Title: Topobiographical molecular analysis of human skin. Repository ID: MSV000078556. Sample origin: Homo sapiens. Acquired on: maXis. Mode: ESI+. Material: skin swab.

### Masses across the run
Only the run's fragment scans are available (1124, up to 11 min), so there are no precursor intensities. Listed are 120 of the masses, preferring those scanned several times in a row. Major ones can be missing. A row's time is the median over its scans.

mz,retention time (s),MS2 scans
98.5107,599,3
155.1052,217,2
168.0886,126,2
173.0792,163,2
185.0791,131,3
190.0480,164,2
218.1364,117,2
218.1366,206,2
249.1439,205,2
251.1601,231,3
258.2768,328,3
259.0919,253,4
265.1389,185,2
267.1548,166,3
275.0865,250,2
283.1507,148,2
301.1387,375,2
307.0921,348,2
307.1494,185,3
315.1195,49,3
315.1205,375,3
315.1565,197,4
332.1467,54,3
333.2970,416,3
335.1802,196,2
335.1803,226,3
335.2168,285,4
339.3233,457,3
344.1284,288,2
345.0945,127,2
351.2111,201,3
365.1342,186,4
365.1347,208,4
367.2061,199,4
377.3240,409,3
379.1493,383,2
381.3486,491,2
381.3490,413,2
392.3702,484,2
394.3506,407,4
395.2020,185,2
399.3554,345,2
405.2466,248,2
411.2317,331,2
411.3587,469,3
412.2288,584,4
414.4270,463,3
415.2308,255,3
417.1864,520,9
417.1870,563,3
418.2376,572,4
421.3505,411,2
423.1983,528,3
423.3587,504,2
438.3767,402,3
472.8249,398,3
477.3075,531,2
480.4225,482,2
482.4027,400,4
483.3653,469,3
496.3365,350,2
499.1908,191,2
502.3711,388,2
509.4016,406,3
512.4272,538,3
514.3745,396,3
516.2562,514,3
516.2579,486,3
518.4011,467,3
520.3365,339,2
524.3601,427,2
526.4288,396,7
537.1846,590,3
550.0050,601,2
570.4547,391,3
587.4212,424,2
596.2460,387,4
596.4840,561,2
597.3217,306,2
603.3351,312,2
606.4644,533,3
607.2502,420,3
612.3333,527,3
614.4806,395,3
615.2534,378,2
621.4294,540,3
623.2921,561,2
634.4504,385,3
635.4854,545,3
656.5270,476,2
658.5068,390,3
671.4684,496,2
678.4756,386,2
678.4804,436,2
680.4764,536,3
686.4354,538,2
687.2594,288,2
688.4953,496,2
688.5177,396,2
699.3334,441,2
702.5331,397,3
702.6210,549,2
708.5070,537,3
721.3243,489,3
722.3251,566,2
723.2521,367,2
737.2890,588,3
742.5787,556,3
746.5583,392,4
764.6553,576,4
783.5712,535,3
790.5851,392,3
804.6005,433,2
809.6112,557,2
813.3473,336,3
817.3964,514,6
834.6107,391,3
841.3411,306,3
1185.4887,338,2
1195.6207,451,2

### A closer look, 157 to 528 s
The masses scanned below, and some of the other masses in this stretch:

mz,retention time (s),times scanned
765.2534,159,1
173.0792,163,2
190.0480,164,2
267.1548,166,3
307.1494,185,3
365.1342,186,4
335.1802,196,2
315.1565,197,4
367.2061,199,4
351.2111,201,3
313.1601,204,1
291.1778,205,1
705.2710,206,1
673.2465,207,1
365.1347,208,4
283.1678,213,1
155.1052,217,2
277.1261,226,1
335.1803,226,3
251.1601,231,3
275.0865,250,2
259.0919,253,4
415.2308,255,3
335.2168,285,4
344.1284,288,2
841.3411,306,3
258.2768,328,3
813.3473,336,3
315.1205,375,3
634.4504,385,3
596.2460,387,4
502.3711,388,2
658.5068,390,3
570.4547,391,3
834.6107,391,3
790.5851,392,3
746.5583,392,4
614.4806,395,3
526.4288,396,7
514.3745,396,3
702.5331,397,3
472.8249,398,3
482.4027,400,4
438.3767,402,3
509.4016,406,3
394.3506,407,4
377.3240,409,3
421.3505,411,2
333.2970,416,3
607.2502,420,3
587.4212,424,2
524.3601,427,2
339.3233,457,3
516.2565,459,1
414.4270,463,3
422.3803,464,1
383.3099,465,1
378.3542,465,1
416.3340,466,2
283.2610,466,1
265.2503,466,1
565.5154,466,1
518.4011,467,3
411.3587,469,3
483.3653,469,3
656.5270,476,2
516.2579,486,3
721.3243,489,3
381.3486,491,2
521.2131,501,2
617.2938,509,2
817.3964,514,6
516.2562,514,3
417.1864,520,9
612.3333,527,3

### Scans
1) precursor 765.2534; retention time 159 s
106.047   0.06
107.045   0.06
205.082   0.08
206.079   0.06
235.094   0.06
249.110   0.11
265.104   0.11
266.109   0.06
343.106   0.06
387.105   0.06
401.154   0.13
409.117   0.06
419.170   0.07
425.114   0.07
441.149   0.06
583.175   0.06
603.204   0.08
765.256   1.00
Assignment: Tentatively Eleutheroside E, COc1cc(C2OCC3C(c4cc(OC)c(OC5OC(CO)C(O)C(O)C5O)c(OC)c4)OCC23)cc(OC)c1OC1OC(CO)C(O)C(O)C1O or a related isomer (C34H46O18, [M+Na]+). This ion alone may not settle the call. Estimated probability 0.64.
Assigned peaks: 765.256: precursor; 441.149: C22H26NaO8+; 205.082: C10H14NaO3+; 107.045: C5H8NaO+

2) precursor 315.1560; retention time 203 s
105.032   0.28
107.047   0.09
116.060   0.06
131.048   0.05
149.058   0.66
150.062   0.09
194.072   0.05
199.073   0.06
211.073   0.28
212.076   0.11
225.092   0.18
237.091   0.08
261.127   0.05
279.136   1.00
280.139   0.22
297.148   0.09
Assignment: Ion C19H23O4+, likely [M+H]+ of C19H22O4; structure open. Estimated probability 0.83.
Assigned peaks: 297.148: C19H21O3+; 279.136: C19H19O2+; 261.127: C19H17O+; 237.091: C16H13O2+; 225.092: C15H13O2+; 211.073: C14H11O2+; 199.073: C13H11O2+; 149.058: C9H9O2+; 131.048: C9H7O+; 107.047: C7H7O+; 105.032: C7H5O+

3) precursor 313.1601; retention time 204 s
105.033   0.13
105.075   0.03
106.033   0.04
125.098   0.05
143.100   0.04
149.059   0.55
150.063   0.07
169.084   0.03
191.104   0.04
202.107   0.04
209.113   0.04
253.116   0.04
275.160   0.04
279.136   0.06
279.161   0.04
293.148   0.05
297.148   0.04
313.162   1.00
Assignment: Ion C14H26NaO6+, likely [M+Na]+ of C14H26O6; structure open. This ion alone may not settle the call. Estimated probability 0.83.
Assigned peaks: 313.162: precursor; 209.113: C10H18NaO3+; 149.059: C9H9O2+; 105.033: C7H5O+

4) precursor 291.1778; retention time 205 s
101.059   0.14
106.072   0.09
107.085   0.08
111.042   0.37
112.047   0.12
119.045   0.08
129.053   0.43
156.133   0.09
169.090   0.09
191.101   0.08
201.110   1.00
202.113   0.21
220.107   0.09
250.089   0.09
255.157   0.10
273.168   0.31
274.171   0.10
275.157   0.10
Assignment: Elutes with scan 3, and together they fit one molecule, C14H26O6, as [M+Na]+ there and [M+H]+ here. So this ion is probably C14H27O6+.
Assigned peaks: 273.168: C14H25O5+; 255.157: C14H23O4+; 201.110: C10H17O4+; 129.053: C6H9O3+; 111.042: C6H7O2+; 107.085: C8H11+; 101.059: C5H9O2+

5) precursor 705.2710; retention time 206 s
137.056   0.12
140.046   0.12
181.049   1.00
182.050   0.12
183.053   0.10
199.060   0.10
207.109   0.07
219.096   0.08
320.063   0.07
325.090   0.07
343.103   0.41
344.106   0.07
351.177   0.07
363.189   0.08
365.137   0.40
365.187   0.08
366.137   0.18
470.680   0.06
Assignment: Ion C35H45O15+, likely [M+H]+ of C35H44O15; structure open. Estimated probability 0.86. Class: Lignan glycosides. A better scan would help confirm this.
Assigned peaks: 365.187: C27H25O+; 365.137: C22H21O5+; 363.189: C24H27O3+; 351.177: C19H27O6+; 343.103: C15H19O9+; 325.090: C15H17O8+; 199.060: C9H11O5+; 181.049: C9H9O4+
Chance of each structure for C35H44O15 [M+H]+: COc1cc(CC(CO)C(CO)Cc2ccc(OC3OC(COC(=O)c4cc(OC)c(O)c(OC)c4)C(O)C(O)C3O)c(OC)c2)ccc1O (in silico), p=0.13; not listed, p=0.87

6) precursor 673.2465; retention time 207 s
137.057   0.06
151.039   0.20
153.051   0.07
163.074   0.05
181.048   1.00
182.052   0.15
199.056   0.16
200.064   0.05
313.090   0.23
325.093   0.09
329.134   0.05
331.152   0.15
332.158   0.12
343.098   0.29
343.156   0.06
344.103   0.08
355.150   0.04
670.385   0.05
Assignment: Ion C34H41O14+, likely [M+H]+ of C34H40O14; structure open. Estimated probability 0.88.
Assigned peaks: 331.152: C19H23O5+; 325.093: C15H17O8+; 313.090: C14H17O8+; 181.048: C9H9O4+; 163.074: C10H11O2+; 151.039: C8H7O3+

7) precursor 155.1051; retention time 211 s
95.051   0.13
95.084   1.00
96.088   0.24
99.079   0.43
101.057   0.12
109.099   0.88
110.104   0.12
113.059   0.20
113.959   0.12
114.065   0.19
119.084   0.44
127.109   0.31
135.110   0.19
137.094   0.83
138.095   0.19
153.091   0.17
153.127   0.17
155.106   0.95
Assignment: Best ion formula, uncertain: C9H15O2+. A better scan would help confirm this. Estimated probability 0.83.
Assigned peaks: 155.106: precursor; 137.094: C9H13O+; 127.109: C8H15O+; 119.084: C9H11+; 113.059: C6H9O2+; 109.099: C8H13+; 101.057: C5H9O2+; 99.079: C6H11O+; 95.084: C7H11+
Chance of each structure for C9H14O2 [M+H]+: Octahydrocoumarin, trans-(-)-, O=C1CCC2CCCCC2O1, p=0.18; 6-methylidene-3-propan-2-yloxan-2-one, C=C1CCC(C(C)C)C(=O)O1, p=0.05; Boschnialactone, CC1CCC2CC(=O)OCC12, p=0.05; 5-[(Z)-pent-2-enyl]oxolan-2-one, CCC=CCC1CCC(=O)O1, p=0.03; not listed, p=0.69

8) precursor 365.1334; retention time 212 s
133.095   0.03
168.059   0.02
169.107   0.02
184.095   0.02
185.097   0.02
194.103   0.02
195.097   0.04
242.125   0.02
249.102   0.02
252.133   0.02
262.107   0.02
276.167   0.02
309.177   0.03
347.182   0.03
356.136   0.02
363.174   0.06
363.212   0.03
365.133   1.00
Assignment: Best ion formula, uncertain: C20H22NaO5+. This ion alone may not settle the call.

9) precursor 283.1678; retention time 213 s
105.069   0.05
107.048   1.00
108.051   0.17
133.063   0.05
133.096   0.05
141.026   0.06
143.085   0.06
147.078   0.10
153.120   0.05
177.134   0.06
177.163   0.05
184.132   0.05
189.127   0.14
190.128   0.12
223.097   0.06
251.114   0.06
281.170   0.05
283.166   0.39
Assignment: The ion is C19H23O2+. A better scan would help confirm this. Estimated probability 0.92.
Assigned peaks: 283.166: precursor; 189.127: C13H17O+; 147.078: C10H11O+; 143.085: C11H11+; 133.063: C9H9O+; 107.048: C7H7O+; 105.069: C8H9+

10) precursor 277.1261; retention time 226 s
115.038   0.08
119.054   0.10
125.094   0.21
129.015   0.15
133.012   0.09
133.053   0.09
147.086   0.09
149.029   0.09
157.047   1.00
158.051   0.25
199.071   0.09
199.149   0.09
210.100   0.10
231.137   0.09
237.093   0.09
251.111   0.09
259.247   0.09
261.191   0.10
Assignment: [M+H]+ of C12H20O7; best candidate, uncertain: Triethyl citrate, CCOC(=O)CC(O)(CC(=O)OCC)C(=O)OCC. Estimated probability 0.61.
Assigned peaks: 251.111: C10H19O7+; 237.093: C9H17O7+; 157.047: C7H9O4+; 133.012: C4H5O5+; 125.094: C8H13O+; 115.038: C5H7O3+
Chance of each structure for C12H20O7 [M+H]+: Triethyl citrate, CCOC(=O)CC(O)(CC(=O)OCC)C(=O)OCC, p=0.61; triethyl 1-hydroxypropane-1,2,3-tricarboxylate, CCOC(=O)CC(C(=O)OCC)C(O)C(=O)OCC, p=0.07; not listed, p=0.32

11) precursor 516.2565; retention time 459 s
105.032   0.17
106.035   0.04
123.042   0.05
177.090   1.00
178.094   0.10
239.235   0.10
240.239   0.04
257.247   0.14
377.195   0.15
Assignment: Ion C28H38NO8+, likely [M+NH4]+ of C28H34O8; structure open. Estimated probability 0.88. Class: Benzene and substituted derivatives.
Assigned peaks: 377.195: C21H29O6+; 239.235: C16H31O+; 177.090: C11H13O2+; 123.042: C7H7O2+; 105.032: C7H5O+

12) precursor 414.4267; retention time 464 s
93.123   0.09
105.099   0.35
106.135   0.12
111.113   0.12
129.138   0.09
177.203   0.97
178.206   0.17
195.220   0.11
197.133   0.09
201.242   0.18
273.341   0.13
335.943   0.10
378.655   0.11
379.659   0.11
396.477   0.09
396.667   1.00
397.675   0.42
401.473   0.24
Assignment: Best ion formula, uncertain: C26H56NO2+. A better scan would help confirm this. Some main peaks are unassigned, so the spectrum may be mixed.

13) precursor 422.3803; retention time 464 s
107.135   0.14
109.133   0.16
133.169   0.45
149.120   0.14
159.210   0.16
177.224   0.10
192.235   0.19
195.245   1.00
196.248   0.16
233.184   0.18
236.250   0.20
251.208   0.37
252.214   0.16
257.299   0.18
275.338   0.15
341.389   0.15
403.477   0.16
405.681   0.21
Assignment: Best ion formula, uncertain: C23H52NO5+. A better scan would help confirm this. Some main peaks are unassigned, so the spectrum may be mixed.

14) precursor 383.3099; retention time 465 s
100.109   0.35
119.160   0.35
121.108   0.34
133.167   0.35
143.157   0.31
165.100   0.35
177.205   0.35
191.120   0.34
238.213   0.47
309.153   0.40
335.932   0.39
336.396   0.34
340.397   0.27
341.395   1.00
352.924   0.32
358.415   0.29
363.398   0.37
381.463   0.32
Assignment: Best ion formula, uncertain: C21H44NaO4+. This ion alone may not settle the call. Some main peaks are unassigned, so the spectrum may be mixed.

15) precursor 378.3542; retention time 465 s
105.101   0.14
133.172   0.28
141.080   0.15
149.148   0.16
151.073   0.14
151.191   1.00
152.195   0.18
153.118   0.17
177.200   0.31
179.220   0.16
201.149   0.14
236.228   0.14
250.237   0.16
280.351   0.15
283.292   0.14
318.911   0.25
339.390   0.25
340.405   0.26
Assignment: Best ion formula, uncertain: C21H48NO4+. A better scan would help confirm this. Some main peaks are unassigned, so the spectrum may be mixed.

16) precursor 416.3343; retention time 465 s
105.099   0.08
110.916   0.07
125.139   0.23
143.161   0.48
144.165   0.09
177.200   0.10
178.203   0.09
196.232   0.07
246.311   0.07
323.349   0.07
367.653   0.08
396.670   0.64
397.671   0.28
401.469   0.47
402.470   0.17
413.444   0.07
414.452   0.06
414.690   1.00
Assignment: Best ion formula, uncertain: C23H46NO5+. A better scan would help confirm this. Some main peaks are unassigned, so the spectrum may be mixed.

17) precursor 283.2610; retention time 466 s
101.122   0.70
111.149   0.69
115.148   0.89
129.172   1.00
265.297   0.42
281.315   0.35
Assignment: The ion is C18H35O2+. A better scan would help confirm this. Some main peaks are unassigned, so the spectrum may be mixed.

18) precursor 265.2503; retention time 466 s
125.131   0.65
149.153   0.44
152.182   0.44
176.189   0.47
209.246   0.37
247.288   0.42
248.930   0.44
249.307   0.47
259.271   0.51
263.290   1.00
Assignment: The ion is C18H33O+. A better scan would help confirm this. Some main peaks are unassigned, so the spectrum may be mixed.

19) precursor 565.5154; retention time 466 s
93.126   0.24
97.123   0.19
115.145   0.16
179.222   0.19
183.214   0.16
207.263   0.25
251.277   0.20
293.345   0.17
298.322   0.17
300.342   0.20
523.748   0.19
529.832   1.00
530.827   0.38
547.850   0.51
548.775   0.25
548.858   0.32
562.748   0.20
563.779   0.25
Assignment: Best ion formula, uncertain: C36H69O4+. A better scan would help confirm this. Some main peaks are unassigned, so the spectrum may be mixed.

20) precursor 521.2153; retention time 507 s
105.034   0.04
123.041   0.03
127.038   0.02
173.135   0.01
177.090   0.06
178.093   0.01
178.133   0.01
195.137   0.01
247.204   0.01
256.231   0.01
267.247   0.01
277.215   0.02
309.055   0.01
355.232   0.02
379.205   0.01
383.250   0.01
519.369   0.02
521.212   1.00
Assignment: Ion C28H34NaO8+, likely [M+Na]+ of C28H34O8; structure open. This ion alone may not settle the call. Estimated probability 0.85.
Assigned peaks: 521.212: precursor; 309.055: C12H14NaO8+; 195.137: C12H19O2+; 177.090: C11H13O2+; 127.038: C6H7O3+; 123.041: C5H8NaO2+; 105.034: C7H5O+

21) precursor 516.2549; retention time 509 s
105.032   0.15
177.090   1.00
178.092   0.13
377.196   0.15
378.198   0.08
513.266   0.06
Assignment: Ion C28H38NO8+, likely [M+NH4]+ of C28H34O8; structure open. Estimated probability 0.89. Class: Benzene and substituted derivatives.
Assigned peaks: 177.090: C11H13O2+; 105.032: C7H5O+

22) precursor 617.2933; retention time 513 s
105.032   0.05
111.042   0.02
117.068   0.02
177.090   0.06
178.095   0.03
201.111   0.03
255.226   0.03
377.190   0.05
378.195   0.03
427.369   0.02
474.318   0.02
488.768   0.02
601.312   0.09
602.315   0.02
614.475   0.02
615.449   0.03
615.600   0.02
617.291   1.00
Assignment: Best ion formula, uncertain: C31H46NaO11+. This ion alone may not settle the call.

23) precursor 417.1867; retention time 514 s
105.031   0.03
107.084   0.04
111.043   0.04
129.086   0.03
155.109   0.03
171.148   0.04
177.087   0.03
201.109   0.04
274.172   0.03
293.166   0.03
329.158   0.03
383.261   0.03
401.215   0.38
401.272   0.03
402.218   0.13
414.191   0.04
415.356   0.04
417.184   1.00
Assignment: Best ion formula, uncertain: C21H30NaO7+. This ion alone may not settle the call.

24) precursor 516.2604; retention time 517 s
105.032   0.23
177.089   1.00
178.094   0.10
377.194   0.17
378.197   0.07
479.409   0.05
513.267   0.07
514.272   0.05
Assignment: Ion C28H38NO8+, likely [M+NH4]+ of C28H34O8; structure open. Estimated probability 0.88.
Assigned peaks: 377.194: C21H29O6+; 177.089: C11H13O2+; 105.032: C7H5O+

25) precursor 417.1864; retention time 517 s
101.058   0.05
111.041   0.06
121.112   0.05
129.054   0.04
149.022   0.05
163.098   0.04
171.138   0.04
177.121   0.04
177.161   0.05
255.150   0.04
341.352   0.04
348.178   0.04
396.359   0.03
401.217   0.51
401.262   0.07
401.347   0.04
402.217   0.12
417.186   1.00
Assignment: Best ion formula, uncertain: C21H30NaO7+. This ion alone may not settle the call.

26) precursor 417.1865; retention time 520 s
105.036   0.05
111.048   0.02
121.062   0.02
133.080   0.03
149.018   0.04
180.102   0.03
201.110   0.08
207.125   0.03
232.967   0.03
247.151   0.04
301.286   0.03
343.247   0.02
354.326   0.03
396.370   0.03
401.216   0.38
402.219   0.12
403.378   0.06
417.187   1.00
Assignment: Best ion formula, uncertain: C21H30NaO7+. This ion alone may not settle the call.

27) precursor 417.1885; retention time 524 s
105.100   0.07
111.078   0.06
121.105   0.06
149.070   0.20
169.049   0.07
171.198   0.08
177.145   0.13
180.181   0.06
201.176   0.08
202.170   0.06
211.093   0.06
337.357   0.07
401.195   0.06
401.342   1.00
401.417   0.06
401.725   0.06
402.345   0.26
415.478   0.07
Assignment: Best ion formula, uncertain: C21H30NaO7+. This ion alone may not settle the call.

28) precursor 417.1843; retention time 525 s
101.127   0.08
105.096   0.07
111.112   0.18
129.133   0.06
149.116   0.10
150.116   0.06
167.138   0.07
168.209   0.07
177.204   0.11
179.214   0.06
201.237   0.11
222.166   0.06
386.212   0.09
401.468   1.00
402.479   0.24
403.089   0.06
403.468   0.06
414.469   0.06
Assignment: Best ion formula, uncertain: C21H30NaO7+. This ion alone may not settle the call.

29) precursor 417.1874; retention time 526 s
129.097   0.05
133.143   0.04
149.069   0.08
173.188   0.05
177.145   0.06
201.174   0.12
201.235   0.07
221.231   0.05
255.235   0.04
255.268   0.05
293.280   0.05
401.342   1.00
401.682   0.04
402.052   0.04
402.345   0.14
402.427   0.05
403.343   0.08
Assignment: Best ion formula, uncertain: C21H30NaO7+. This ion alone may not settle the call.

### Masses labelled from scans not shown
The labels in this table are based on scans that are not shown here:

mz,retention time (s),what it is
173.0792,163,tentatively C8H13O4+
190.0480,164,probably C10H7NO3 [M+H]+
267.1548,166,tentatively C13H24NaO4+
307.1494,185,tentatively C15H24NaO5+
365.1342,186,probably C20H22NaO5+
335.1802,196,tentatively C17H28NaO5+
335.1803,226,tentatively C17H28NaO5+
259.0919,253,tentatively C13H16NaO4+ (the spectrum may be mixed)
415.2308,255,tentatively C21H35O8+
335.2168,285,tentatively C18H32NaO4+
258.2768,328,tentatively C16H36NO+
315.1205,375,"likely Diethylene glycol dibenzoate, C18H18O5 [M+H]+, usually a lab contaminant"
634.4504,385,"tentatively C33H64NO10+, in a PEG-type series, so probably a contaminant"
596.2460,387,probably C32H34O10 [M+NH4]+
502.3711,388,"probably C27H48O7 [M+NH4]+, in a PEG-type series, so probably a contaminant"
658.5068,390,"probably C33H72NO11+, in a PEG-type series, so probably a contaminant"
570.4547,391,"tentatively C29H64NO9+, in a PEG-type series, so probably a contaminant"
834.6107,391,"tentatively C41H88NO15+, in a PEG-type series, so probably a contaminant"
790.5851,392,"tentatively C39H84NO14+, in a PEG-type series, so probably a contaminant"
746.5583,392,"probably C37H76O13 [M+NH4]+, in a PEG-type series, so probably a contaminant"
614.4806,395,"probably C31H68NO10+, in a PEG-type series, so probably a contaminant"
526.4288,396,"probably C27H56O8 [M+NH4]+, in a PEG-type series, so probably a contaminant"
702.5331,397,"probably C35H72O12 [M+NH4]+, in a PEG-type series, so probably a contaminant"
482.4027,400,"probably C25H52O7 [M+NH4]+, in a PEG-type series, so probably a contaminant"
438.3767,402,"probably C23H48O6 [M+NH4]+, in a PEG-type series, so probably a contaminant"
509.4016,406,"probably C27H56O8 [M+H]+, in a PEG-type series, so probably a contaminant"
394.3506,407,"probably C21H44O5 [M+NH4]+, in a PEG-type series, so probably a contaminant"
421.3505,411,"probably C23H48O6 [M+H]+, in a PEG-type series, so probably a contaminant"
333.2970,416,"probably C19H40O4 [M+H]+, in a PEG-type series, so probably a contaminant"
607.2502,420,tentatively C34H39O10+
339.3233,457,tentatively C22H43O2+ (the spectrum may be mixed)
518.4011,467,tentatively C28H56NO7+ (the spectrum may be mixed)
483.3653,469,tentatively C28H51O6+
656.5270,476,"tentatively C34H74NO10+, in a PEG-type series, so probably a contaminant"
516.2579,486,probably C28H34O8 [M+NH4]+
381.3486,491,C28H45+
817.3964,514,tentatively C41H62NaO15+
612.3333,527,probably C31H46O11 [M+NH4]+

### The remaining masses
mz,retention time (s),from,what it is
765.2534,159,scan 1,"tentatively Eleutheroside E or an isomer, C34H46O18 [M+Na]+"
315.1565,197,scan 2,probably C19H22O4 [M+H]+
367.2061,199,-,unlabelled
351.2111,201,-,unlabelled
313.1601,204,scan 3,probably C14H26O6 [M+Na]+
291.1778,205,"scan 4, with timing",probably [M+H]+ of the molecule that gives 313.1601 (C14H26O6)
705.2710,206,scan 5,probably C35H44O15 [M+H]+
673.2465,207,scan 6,probably C34H40O14 [M+H]+
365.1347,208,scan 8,tentatively C20H22NaO5+
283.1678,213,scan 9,probably C19H23O2+
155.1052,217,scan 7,tentatively C9H15O2+
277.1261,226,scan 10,"tentatively Triethyl citrate, C12H20O7 [M+H]+, usually a lab contaminant"
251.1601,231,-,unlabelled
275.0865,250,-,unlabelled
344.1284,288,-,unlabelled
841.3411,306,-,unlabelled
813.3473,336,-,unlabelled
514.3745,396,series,"likely a PEG-type polymer or detergent, in a series 44.026 Da apart in neutral mass"
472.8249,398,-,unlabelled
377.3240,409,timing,"probably [M+H]+ of the molecule that gives 394.3506 (C21H44O5), in a PEG-type series, so probably a contaminant"
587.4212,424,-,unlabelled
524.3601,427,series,"likely a PEG-type polymer or detergent, in a series 44.026 Da apart in neutral mass"
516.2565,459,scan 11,probably C28H34O8 [M+NH4]+
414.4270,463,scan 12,tentatively C26H56NO2+ (the spectrum may be mixed)
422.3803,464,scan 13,tentatively C23H52NO5+ (the spectrum may be mixed)
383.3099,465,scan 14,tentatively C21H44NaO4+ (the spectrum may be mixed)
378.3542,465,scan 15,tentatively C21H48NO4+ (the spectrum may be mixed)
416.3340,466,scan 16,tentatively C23H46NO5+ (the spectrum may be mixed)
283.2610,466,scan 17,probably C18H35O2+ (the spectrum may be mixed)
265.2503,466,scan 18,probably C18H33O+ (the spectrum may be mixed)
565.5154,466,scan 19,tentatively C36H69O4+ (the spectrum may be mixed)
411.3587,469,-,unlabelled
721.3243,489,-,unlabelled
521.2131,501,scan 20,probably C28H34O8 [M+Na]+
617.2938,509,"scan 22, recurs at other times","tentatively C31H46NaO11+ (perhaps background, or a peak's tail)"
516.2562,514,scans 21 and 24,probably C28H34O8 [M+NH4]+
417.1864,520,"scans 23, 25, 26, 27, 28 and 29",tentatively C21H30NaO7+

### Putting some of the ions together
- At 204 s, 2 masses probably come from one molecule, C14H26O6: 313.1601 [M+Na]+ and 291.1778 [M+H]+.
- At 407 s, 2 masses probably come from one molecule, C21H44O5, in a PEG-type series, so probably a contaminant: 394.3506 [M+NH4]+ and 377.3240 [M+H]+.